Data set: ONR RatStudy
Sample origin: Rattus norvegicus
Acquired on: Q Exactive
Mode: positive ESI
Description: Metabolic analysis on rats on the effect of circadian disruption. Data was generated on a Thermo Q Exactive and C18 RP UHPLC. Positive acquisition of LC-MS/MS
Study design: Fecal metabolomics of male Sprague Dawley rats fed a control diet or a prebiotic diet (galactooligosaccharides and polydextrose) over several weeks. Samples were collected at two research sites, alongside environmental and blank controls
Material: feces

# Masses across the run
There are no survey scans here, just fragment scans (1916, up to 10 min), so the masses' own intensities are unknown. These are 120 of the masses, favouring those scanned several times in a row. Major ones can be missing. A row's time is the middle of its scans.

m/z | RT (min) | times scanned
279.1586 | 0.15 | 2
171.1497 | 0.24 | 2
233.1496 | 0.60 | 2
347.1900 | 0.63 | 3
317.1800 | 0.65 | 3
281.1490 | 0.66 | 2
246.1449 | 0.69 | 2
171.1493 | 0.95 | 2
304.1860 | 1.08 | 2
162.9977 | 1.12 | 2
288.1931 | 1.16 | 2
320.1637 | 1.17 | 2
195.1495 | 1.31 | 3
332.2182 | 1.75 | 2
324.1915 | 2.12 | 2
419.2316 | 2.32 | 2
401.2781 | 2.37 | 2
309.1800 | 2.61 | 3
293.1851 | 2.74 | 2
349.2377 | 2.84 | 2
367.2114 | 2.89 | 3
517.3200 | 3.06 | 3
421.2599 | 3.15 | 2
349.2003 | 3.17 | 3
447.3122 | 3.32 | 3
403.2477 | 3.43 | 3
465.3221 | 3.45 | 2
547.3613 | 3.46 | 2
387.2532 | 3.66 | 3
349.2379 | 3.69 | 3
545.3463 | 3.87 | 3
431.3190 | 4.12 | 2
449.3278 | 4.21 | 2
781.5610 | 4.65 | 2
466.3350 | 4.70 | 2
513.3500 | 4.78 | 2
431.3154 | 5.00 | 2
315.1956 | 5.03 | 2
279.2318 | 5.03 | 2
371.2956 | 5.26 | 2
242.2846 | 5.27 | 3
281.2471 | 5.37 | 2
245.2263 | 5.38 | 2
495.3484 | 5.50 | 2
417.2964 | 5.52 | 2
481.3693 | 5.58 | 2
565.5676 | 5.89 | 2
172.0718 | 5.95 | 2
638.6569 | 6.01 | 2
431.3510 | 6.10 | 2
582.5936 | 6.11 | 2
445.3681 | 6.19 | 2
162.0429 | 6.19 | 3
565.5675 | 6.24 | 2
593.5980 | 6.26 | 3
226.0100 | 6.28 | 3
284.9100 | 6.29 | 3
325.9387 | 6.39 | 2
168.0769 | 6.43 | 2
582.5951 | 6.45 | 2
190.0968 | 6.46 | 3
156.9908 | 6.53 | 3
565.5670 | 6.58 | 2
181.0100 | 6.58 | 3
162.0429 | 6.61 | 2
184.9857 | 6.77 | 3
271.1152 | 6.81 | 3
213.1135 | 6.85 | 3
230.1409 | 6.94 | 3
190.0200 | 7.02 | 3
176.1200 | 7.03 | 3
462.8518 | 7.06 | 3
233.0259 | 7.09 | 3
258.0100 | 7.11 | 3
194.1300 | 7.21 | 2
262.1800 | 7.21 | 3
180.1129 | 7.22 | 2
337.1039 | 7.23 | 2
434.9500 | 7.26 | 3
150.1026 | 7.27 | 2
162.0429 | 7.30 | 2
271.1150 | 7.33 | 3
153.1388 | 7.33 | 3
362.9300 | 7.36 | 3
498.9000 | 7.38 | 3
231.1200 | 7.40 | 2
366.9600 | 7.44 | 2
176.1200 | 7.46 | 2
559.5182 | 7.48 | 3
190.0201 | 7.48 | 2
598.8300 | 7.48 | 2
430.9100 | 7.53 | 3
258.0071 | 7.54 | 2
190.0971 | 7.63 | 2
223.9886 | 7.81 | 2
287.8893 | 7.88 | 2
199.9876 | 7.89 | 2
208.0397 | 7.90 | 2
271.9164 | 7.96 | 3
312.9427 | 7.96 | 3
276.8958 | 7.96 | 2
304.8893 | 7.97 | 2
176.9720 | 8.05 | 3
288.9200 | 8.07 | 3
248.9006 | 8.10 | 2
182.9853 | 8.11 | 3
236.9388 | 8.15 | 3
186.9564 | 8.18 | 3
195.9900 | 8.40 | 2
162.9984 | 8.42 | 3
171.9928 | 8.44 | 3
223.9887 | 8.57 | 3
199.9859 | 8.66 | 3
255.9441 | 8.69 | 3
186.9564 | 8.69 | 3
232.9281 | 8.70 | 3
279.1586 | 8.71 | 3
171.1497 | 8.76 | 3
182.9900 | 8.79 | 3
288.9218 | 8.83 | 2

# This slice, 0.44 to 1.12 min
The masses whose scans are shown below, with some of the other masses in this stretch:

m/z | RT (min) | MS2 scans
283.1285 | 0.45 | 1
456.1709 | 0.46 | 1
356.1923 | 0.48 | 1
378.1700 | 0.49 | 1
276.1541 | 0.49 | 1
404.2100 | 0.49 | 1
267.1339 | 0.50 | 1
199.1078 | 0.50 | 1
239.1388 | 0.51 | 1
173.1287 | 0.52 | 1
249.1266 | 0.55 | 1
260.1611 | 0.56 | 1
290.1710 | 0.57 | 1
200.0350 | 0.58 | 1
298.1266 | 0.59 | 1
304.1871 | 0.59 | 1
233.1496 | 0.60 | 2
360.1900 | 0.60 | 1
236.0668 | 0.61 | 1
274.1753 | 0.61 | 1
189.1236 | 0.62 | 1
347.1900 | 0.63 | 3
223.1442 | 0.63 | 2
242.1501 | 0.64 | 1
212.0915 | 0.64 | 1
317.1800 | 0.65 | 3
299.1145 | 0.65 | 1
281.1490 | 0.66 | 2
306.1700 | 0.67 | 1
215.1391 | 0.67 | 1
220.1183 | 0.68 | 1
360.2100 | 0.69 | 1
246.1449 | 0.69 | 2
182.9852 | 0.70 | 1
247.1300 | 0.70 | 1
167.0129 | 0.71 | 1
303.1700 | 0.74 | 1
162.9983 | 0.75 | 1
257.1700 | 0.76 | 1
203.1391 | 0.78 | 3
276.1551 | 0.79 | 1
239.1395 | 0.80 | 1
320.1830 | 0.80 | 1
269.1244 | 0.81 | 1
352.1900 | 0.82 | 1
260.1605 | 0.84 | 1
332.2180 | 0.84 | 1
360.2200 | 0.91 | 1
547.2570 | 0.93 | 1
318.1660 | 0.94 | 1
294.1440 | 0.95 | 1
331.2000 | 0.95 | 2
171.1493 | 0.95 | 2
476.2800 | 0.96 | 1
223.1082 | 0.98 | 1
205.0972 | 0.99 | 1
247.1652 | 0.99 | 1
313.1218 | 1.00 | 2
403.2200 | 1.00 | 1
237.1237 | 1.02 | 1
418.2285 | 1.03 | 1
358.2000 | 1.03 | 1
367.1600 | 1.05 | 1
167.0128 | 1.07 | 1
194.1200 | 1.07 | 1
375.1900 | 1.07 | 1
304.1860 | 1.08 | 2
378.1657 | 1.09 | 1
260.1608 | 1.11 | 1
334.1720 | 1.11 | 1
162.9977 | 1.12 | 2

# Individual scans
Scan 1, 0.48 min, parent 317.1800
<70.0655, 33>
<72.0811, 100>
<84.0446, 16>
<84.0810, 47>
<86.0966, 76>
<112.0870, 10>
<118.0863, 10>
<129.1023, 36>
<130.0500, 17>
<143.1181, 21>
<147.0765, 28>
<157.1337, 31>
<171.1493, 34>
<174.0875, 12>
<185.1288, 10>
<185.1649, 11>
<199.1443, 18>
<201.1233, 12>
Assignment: Peaks explained: 86.0966 C5H12N+, 84.0810 C5H10N+, 72.0811 C4H10N+. Ion C13H25N4O5+, likely [M+H]+ of C13H24N4O5; structure open. Confidence 0.97.

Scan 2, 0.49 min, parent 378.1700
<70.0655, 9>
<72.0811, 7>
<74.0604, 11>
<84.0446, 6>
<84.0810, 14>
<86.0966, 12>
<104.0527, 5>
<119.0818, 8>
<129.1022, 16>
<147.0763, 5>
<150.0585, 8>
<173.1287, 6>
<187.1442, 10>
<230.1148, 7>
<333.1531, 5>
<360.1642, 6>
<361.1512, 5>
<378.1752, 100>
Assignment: Low-mass fragments fit 86.0966 C5H12N+, 84.0810 C5H10N+, 74.0604 C3H8NO+, 72.0811 C4H10N+, 70.0655 C4H8N+. No confident formula. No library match.

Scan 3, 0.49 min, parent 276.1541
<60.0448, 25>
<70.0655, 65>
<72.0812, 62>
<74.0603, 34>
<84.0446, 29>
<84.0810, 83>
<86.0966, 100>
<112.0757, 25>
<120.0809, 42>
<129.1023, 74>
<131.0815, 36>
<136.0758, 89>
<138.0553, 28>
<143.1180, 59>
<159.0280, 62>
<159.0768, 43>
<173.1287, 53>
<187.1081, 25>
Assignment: Ion C11H22N3O5+, likely [M+H]+ of C11H21N3O5; structure open. A better scan would help confirm this. Confidence 0.84.
Possible structures for C11H21N3O5 [M+H]+ (probability): 0.08 Gly-Ile-Ser, CCC(C)C(NC(=O)CN)C(=O)NC(CO)C(=O)O | 0.03 Gly-Val-Thr, CC(C)C(NC(=O)CN)C(=O)NC(C(=O)O)C(C)O | 0.89 none of these

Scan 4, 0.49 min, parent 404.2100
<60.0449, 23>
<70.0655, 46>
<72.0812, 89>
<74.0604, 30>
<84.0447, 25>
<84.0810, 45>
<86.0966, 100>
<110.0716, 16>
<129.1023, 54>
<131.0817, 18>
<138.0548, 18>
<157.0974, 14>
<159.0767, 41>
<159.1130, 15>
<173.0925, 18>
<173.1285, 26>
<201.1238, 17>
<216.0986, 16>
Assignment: Low-mass fragments fit 159.0767 C6H11N2O3+, 86.0966 C5H12N+, 84.0810 C5H10N+, 72.0812 C4H10N+, 70.0655 C4H8N+. No confident formula. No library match.

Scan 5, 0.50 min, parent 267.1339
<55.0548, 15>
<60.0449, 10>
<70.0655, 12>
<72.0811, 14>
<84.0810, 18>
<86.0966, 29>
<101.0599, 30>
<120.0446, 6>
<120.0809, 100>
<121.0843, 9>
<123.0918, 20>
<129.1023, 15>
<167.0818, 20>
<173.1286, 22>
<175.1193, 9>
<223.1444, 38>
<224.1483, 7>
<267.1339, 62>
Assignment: Fragment formulas: 223.1444 C12H19N2O2+, 120.0809 C8H10N+, 101.0599 C5H9O2+, 86.0966 C5H12N+. Ion formula probably C13H19N2O4+. Confidence 0.53. Likely class: Carboxylic acids and derivatives.

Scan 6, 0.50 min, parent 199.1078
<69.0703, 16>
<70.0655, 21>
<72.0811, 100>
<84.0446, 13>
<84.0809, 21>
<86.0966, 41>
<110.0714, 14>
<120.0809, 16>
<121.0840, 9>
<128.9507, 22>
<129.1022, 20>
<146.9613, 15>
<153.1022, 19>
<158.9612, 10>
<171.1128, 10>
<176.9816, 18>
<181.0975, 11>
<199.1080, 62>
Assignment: The ion is C9H15N2O3+. Confidence 0.99. Likely class: Carboxylic acids and derivatives.

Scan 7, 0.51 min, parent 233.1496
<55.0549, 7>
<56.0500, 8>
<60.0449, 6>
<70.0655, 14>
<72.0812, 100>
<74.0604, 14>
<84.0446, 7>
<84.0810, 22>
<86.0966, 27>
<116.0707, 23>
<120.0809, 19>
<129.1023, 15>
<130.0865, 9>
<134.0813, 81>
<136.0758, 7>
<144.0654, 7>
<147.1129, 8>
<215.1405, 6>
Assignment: Fragments: 134.0813 C5H12NO3+, 116.0707 C5H10NO2+, 86.0966 C5H12N+, 72.0812 C4H10N+. The ion is C10H21N2O4+. Confidence 1.00. Likely class: Carboxylic acids and derivatives.

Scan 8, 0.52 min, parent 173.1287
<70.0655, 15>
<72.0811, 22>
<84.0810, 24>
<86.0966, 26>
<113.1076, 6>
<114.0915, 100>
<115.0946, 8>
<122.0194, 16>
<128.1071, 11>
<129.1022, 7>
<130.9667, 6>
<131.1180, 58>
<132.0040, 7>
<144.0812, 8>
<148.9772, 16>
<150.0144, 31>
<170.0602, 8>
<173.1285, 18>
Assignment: The ion is C8H17N2O2+. Confidence 1.00. Likely class: Carboxylic acids and derivatives. Possibly formed in the source.

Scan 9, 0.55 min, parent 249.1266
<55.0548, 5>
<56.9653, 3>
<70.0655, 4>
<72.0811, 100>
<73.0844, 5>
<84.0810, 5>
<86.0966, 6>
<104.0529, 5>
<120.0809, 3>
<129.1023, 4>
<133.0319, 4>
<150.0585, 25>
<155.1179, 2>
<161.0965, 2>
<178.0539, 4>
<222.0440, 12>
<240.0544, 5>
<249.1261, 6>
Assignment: Fragments: 150.0585 C5H12NO2S+, 86.0966 C5H12N+, 72.0811 C4H10N+. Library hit: CSCCC(NC(=O)C(N)C(C)C)C(=O)O; C10H20N2O3S; [M+H]+. Compound class: Organic acids and derivatives > Carboxylic acids and derivatives.

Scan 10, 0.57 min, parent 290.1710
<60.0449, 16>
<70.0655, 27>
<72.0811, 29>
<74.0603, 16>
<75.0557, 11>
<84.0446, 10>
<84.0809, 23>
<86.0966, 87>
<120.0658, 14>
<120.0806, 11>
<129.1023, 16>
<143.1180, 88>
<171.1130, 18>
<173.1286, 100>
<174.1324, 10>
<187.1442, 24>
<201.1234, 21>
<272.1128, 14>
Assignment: Peaks explained: 173.1286 C8H17N2O2+, 143.1180 C7H15N2O+, 86.0966 C5H12N+. Ion C12H24N3O5+, likely [M+H]+ of C12H23N3O5; structure open. Confidence 0.96.
Possible structures for C12H23N3O5 [M+H]+ (probability): 0.08 Gly-Thr-Ile, CCC(C)C(NC(=O)C(NC(=O)CN)C(C)O)C(=O)O | 0.04 Ser-Ala-Ile, CCC(C)C(NC(=O)C(C)NC(=O)C(N)CO)C(=O)O | 0.04 Gly-Ile-Thr, CCC(C)C(NC(=O)CN)C(=O)NC(C(=O)O)C(C)O | 0.84 none of these

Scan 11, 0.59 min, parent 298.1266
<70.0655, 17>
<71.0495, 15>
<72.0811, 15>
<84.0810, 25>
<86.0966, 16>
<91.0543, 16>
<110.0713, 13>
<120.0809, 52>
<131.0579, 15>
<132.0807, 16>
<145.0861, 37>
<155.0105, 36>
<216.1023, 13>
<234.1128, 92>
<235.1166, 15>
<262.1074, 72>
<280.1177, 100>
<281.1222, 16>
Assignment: Fragments: 280.1177 C14H18NO5+, 234.1128 C13H16NO3+. Ion C14H20NO6+, likely [M+H]+ of C14H19NO6; structure open. Confidence 0.95. Likely class: Carboxylic acids and derivatives.
Possible structures for C14H19NO6 [M+H]+ (probability): 0.09 O=C(O)C(Cc1ccccc1)NCC(=O)C(O)C(O)CO | 0.06 O=C(O)C(Cc1ccccc1)NCC1(O)OCC(O)C1O | 0.85 none of these

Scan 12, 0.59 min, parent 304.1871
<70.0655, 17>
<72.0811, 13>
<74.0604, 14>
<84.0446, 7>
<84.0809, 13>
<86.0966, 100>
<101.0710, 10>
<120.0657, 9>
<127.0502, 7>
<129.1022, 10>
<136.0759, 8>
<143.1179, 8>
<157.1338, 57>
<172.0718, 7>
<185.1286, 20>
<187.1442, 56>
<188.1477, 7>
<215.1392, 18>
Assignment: Fragments: 157.1338 C8H17N2O+, 86.0966 C5H12N+. Ion C13H26N3O5+, likely [M+H]+ of C13H25N3O5; structure open. Confidence 0.99. Likely class: Polypeptides.
Possible structures for C13H25N3O5 [M+H]+ (probability): 0.24 Ile-Ala-Thr, CCC(C)C(N)C(=O)NC(C)C(=O)NC(C(=O)O)C(C)O | 0.06 Leu-Ala-Thr, CC(C)CC(N)C(=O)NC(C)C(=O)NC(C(=O)O)C(C)O | 0.70 none of these

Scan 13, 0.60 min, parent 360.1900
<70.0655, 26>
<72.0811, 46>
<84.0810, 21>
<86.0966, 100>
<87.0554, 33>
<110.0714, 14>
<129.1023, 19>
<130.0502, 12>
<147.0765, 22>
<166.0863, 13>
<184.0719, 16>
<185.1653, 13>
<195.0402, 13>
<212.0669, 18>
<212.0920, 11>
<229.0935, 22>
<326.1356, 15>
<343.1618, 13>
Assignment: Peaks explained: 229.0935 C8H13N4O4+, 147.0765 C5H11N2O3+, 87.0554 C3H7N2O+, 86.0966 C5H12N+, 72.0811 C4H10N+, 70.0655 C4H8N+. Ion C14H26N5O6+, likely [M+H]+ of C14H25N5O6; structure open. Confidence 0.92. Likely class: Polypeptides.
Possible structures for C14H25N5O6 [M+H]+ (probability): 0.23 Asn-Asn-Ile, CCC(C)C(NC(=O)C(CC(N)=O)NC(=O)C(N)CC(N)=O)C(=O)O | 0.08 Asn-Asn-Leu, CC(C)CC(NC(=O)C(CC(N)=O)NC(=O)C(N)CC(N)=O)C(=O)O | 0.69 none of these

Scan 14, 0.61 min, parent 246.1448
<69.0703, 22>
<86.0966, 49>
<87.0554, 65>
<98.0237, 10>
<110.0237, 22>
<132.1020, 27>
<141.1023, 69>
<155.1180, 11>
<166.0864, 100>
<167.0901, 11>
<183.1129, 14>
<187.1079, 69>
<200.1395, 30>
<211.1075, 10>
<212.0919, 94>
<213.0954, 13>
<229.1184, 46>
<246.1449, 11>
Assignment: Fragment formulas: 229.1184 C10H17N2O4+, 187.1079 C8H15N2O3+, 166.0864 C9H12NO2+, 141.1023 C7H13N2O+, 87.0554 C3H7N2O+, 86.0966 C5H12N+. Ion C10H20N3O4+, likely [M+H]+ of C10H19N3O4; structure open. Confidence 0.98. Likely class: Carboxylic acids and derivatives.
Possible structures for C10H19N3O4 [M+H]+ (probability): 0.18 Asparaginyl-Isoleucine, CCC(C)C(NC(=O)C(N)CC(N)=O)C(=O)O | 0.04 Asn-Leu, CC(C)CC(NC(=O)C(N)CC(N)=O)C(=O)O | 0.78 none of these

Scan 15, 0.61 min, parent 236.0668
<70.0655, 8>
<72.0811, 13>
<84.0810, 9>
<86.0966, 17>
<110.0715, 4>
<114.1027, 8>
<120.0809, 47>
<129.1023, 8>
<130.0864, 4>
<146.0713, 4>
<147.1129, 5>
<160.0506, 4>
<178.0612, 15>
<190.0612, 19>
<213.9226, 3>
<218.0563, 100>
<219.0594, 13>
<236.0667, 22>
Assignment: Fragments: 218.0563 C10H8N3O3+, 120.0809 C8H10N+. Ion C10H10N3O4+, likely [M+H]+ of C10H9N3O4; structure open. Confidence 0.72.

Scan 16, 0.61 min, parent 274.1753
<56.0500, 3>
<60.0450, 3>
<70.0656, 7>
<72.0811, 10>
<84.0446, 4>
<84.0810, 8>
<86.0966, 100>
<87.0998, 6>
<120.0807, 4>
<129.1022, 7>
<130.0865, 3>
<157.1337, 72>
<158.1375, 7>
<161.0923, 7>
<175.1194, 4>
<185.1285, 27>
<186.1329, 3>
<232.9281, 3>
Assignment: Fragments: 185.1285 C9H17N2O2+, 157.1337 C8H17N2O+, 86.0966 C5H12N+. Ion C12H24N3O4+, likely [M+H]+ of C12H23N3O4; structure open. Confidence 0.99. Likely class: Polypeptides.
Possible structures for C12H23N3O4 [M+H]+ (probability): 0.15 Ile-Ala-Ala, CCC(C)C(N)C(=O)NC(C)C(=O)NC(C)C(=O)O | 0.11 Leu-Ala-Ala, CC(C)CC(N)C(=O)NC(C)C(=O)NC(C)C(=O)O | 0.74 none of these

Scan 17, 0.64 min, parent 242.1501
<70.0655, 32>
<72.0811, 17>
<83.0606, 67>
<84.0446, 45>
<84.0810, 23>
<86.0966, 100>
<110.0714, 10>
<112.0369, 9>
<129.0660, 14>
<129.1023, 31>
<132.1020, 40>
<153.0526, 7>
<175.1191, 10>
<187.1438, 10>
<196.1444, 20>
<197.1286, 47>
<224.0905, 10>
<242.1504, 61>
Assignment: Peaks explained: 197.1286 C10H17N2O2+, 86.0966 C5H12N+, 83.0606 C4H7N2+. The ion is C11H20N3O3+. Confidence 0.99. Likely class: Carboxylic acids and derivatives.
Possible structures (probability): 0.08 Gln-Leu, CC(C)CC(NC(=O)C(N)CCC(N)=O)C(=O)O as [M+H-H2O]+ | 0.06 CC(C)CC1NC(=O)C(CCC(N)=O)NC1=O as [M+H]+ | 0.03 Gln-Ile, CCC(C)C(NC(=O)C(N)CCC(N)=O)C(=O)O as [M+H-H2O]+ | 0.83 none of these

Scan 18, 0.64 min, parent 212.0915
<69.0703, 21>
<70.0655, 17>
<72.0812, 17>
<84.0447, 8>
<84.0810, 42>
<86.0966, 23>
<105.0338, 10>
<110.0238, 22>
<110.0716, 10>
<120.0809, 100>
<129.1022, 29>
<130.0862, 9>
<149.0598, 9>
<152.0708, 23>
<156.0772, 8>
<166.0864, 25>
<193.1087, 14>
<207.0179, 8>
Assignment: Assigned ions: 166.0864 C9H12NO2+, 152.0708 C8H10NO2+, 120.0809 C8H10N+, 84.0810 C5H10N+. Ion C10H14NO4+, likely [M+H]+ of C10H13NO4; structure open. Confidence 0.94.

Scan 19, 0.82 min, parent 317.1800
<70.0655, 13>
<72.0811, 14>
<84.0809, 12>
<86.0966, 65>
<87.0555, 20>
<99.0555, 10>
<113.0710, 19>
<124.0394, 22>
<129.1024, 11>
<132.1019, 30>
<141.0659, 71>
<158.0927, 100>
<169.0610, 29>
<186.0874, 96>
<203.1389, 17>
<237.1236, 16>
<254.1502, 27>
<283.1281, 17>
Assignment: Assigned product ions: 186.0874 C7H12N3O3+, 158.0927 C6H12N3O2+. Ion C13H25N4O5+, likely [M+H]+ of C13H24N4O5; structure open. Confidence 0.94. Likely class: Polypeptides.
Possible structures for C13H24N4O5 [M+H]+ (probability): 0.14 Ala-Asn-Leu, CC(C)CC(NC(=O)C(CC(N)=O)NC(=O)C(C)N)C(=O)O | 0.07 Ala-Asn-Ile, CCC(C)C(NC(=O)C(CC(N)=O)NC(=O)C(C)N)C(=O)O | 0.79 none of these

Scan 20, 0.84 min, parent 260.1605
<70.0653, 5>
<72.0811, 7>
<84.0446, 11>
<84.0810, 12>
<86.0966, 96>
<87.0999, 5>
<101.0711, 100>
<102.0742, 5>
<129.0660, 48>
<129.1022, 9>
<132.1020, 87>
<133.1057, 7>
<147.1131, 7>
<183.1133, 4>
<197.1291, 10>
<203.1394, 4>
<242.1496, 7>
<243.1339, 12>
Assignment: Fragment formulas: 101.0711 C4H9N2O+, 86.0966 C5H12N+. Ion C11H22N3O4+, likely [M+H]+ of C11H21N3O4; structure open. Confidence 1.00. Likely class: Carboxylic acids and derivatives.

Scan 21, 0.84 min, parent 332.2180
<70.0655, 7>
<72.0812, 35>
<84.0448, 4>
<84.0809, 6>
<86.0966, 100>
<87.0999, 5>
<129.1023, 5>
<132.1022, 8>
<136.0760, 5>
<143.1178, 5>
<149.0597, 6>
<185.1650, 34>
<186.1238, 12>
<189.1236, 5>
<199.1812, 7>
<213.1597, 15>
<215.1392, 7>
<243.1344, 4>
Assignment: Fragments: 185.1650 C10H21N2O+, 86.0966 C5H12N+, 72.0812 C4H10N+. Ion C15H30N3O5+, likely [M+H]+ of C15H29N3O5; structure open. Confidence 0.96.

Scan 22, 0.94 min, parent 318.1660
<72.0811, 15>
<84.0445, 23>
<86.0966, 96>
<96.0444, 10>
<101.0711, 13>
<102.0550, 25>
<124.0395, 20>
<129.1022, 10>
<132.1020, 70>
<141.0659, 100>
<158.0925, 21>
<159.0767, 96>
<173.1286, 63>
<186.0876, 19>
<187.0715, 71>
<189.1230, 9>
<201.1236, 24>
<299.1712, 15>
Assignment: Peaks explained: 159.0767 C6H11N2O3+, 141.0659 C6H9N2O2+, 86.0966 C5H12N+. Ion C13H24N3O6+, likely [M+H]+ of C13H23N3O6; structure open. Confidence 0.99.

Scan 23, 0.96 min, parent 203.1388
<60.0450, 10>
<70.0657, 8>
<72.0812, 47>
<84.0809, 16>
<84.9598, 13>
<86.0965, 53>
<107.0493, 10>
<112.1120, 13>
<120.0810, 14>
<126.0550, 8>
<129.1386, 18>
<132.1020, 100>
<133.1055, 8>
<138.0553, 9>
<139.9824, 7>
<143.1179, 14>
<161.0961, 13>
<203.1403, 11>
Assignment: Peaks explained: 132.1020 C6H14NO2+, 86.0965 C5H12N+. The ion is C9H19N2O3+. Confidence 1.00. Likely class: Carboxylic acids and derivatives.

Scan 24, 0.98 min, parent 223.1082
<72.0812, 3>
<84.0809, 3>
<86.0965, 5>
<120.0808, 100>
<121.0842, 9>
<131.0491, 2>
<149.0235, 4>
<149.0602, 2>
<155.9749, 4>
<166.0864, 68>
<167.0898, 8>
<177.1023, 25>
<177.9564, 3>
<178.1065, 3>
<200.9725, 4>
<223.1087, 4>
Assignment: Characteristic ions: 120.0808 phenylalanine immonium. [M+H]+ of Glycyl-L-phenylalanine (C11H14N2O3); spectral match. NCC(=O)NC(Cc1ccccc1)C(=O)O Stereochemistry is not determined. (Carboxylic acids and derivatives)

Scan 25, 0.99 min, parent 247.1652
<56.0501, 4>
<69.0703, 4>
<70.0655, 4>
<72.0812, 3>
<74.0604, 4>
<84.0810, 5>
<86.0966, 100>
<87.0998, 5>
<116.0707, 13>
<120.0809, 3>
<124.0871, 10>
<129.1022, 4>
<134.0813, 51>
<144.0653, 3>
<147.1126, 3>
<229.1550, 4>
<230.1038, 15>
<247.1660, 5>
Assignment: Fragment formulas: 134.0813 C5H12NO3+, 116.0707 C5H10NO2+, 86.0966 C5H12N+, 84.0810 C5H10N+, 70.0655 C4H8N+, 69.0703 C5H9+. Ion C11H23N2O4+, likely [M+H]+ of C11H22N2O4; structure open. Confidence 1.00. Likely class: Carboxylic acids and derivatives.

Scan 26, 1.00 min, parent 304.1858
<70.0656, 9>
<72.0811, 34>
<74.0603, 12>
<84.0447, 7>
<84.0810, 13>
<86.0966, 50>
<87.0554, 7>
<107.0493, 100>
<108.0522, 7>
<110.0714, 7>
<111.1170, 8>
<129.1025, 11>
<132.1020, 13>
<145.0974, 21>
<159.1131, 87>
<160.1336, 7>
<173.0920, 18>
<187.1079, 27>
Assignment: Assigned product ions: 187.1079 C8H15N2O3+, 159.1131 C7H15N2O2+, 145.0974 C6H13N2O2+, 107.0493 C7H7O+, 86.0966 C5H12N+, 72.0811 C4H10N+. Ion C13H26N3O5+, likely [M+H]+ of C13H25N3O5; structure open. Confidence 0.90.

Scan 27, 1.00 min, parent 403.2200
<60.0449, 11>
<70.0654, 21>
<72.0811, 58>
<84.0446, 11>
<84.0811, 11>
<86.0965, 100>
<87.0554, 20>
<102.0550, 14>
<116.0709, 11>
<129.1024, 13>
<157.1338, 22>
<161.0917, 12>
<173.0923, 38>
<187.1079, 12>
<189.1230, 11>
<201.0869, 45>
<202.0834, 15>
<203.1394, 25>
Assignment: Fragment formulas: 201.0869 C8H13N2O4+, 173.0923 C7H13N2O3+, 86.0965 C5H12N+, 72.0811 C4H10N+. Ion C17H31N4O7+, likely [M+H]+ of C17H30N4O7; structure open. Confidence 0.95.

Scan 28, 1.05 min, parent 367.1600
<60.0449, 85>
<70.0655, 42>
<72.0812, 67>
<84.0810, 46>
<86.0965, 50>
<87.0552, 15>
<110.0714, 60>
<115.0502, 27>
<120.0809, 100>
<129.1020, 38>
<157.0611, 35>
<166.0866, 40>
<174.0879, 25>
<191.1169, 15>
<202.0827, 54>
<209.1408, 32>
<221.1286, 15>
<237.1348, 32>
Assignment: Peaks explained: 120.0809 C8H10N+, 72.0812 C4H10N+, 60.0449 C2H6NO+. [M+H]+ of C16H22N4O6; a weak lead is Ser-Asn-Phe, NC(=O)CC(NC(=O)C(N)CO)C(=O)NC(Cc1ccccc1)C(=O)O or something close to it. Confidence 0.53.

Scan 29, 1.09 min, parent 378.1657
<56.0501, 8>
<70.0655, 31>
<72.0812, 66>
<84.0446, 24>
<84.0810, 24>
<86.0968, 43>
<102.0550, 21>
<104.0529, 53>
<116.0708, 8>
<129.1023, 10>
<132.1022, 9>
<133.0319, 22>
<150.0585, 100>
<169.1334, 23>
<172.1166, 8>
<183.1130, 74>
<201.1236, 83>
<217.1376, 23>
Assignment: Low-mass fragments fit 86.0968 C5H12N+, 84.0810 C5H10N+, 84.0446 C4H6NO+, 72.0812 C4H10N+, 70.0655 C4H8N+. No confident formula. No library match.

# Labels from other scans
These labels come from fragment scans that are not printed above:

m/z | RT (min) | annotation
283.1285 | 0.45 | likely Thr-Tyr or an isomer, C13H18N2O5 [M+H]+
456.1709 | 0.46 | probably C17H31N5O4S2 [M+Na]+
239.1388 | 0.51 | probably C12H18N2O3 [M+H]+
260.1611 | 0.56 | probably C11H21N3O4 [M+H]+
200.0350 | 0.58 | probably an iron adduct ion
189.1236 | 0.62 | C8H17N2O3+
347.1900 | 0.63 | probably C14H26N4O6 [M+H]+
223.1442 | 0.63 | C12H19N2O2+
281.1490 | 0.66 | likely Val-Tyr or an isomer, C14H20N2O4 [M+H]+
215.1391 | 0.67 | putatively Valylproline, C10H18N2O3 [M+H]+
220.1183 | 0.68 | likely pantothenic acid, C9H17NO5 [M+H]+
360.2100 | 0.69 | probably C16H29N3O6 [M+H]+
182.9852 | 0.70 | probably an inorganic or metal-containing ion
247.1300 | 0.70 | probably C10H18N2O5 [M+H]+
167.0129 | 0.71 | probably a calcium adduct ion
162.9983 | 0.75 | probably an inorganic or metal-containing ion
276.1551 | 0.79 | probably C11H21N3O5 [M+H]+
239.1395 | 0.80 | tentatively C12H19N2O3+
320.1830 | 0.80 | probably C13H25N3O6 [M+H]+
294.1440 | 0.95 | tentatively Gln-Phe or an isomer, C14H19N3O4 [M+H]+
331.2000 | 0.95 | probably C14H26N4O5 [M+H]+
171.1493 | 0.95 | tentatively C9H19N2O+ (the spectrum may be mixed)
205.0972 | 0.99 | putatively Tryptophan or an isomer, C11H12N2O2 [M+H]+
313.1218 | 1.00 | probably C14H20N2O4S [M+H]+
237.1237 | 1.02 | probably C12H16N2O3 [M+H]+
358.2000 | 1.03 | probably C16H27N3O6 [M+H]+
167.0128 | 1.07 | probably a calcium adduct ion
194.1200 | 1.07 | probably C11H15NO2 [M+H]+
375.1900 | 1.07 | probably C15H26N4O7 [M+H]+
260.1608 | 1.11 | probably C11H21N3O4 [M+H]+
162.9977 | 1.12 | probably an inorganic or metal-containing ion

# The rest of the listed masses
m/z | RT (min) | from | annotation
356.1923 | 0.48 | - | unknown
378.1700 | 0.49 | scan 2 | unknown
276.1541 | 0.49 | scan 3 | probably C11H21N3O5 [M+H]+
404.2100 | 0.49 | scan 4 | unknown
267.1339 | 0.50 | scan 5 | tentatively C13H19N2O4+
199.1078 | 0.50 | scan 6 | C9H15N2O3+
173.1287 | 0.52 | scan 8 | C8H17N2O2+
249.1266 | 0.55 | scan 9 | putatively CSCCC(NC(=O)C(N)C(C)C)C(=O)O, C10H20N2O3S [M+H]+
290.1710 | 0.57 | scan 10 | probably C12H23N3O5 [M+H]+
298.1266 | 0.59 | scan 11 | probably C14H19NO6 [M+H]+
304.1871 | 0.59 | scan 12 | probably C13H25N3O5 [M+H]+
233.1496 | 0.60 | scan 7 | C10H21N2O4+
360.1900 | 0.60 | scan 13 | probably C14H25N5O6 [M+H]+
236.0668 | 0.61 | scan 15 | probably C10H9N3O4 [M+H]+
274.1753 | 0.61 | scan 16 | probably C12H23N3O4 [M+H]+
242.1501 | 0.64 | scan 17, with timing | probably [M+H-H2O]+ of the molecule that gives 260.1611 (C11H21N3O4)
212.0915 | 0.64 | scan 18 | probably C10H13NO4 [M+H]+
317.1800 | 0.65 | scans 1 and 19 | probably C13H24N4O5 [M+H]+
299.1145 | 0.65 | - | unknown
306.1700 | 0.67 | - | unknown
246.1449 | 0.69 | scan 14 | probably C10H19N3O4 [M+H]+
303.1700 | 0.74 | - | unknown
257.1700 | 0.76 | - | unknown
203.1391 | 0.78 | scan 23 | C9H19N2O3+
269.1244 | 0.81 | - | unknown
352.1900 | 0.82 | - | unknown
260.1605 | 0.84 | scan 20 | probably C11H21N3O4 [M+H]+
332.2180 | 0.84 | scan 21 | probably C15H29N3O5 [M+H]+
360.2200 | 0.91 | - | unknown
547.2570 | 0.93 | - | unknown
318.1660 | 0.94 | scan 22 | probably C13H23N3O6 [M+H]+
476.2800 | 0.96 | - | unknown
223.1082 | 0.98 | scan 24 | putatively Glycyl-L-phenylalanine, C11H14N2O3 [M+H]+
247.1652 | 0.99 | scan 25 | probably C11H22N2O4 [M+H]+
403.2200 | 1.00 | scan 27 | probably C17H30N4O7 [M+H]+
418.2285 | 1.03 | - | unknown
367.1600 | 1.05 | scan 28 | tentatively Ser-Asn-Phe or an isomer, C16H22N4O6 [M+H]+
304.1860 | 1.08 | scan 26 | probably C13H25N3O5 [M+H]+
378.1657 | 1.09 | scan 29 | unknown
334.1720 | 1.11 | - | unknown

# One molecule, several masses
- At 0.56 min, 2 masses probably come from one molecule, C11H21N3O4: 260.1611 [M+H]+ and 242.1501 [M+H-H2O]+.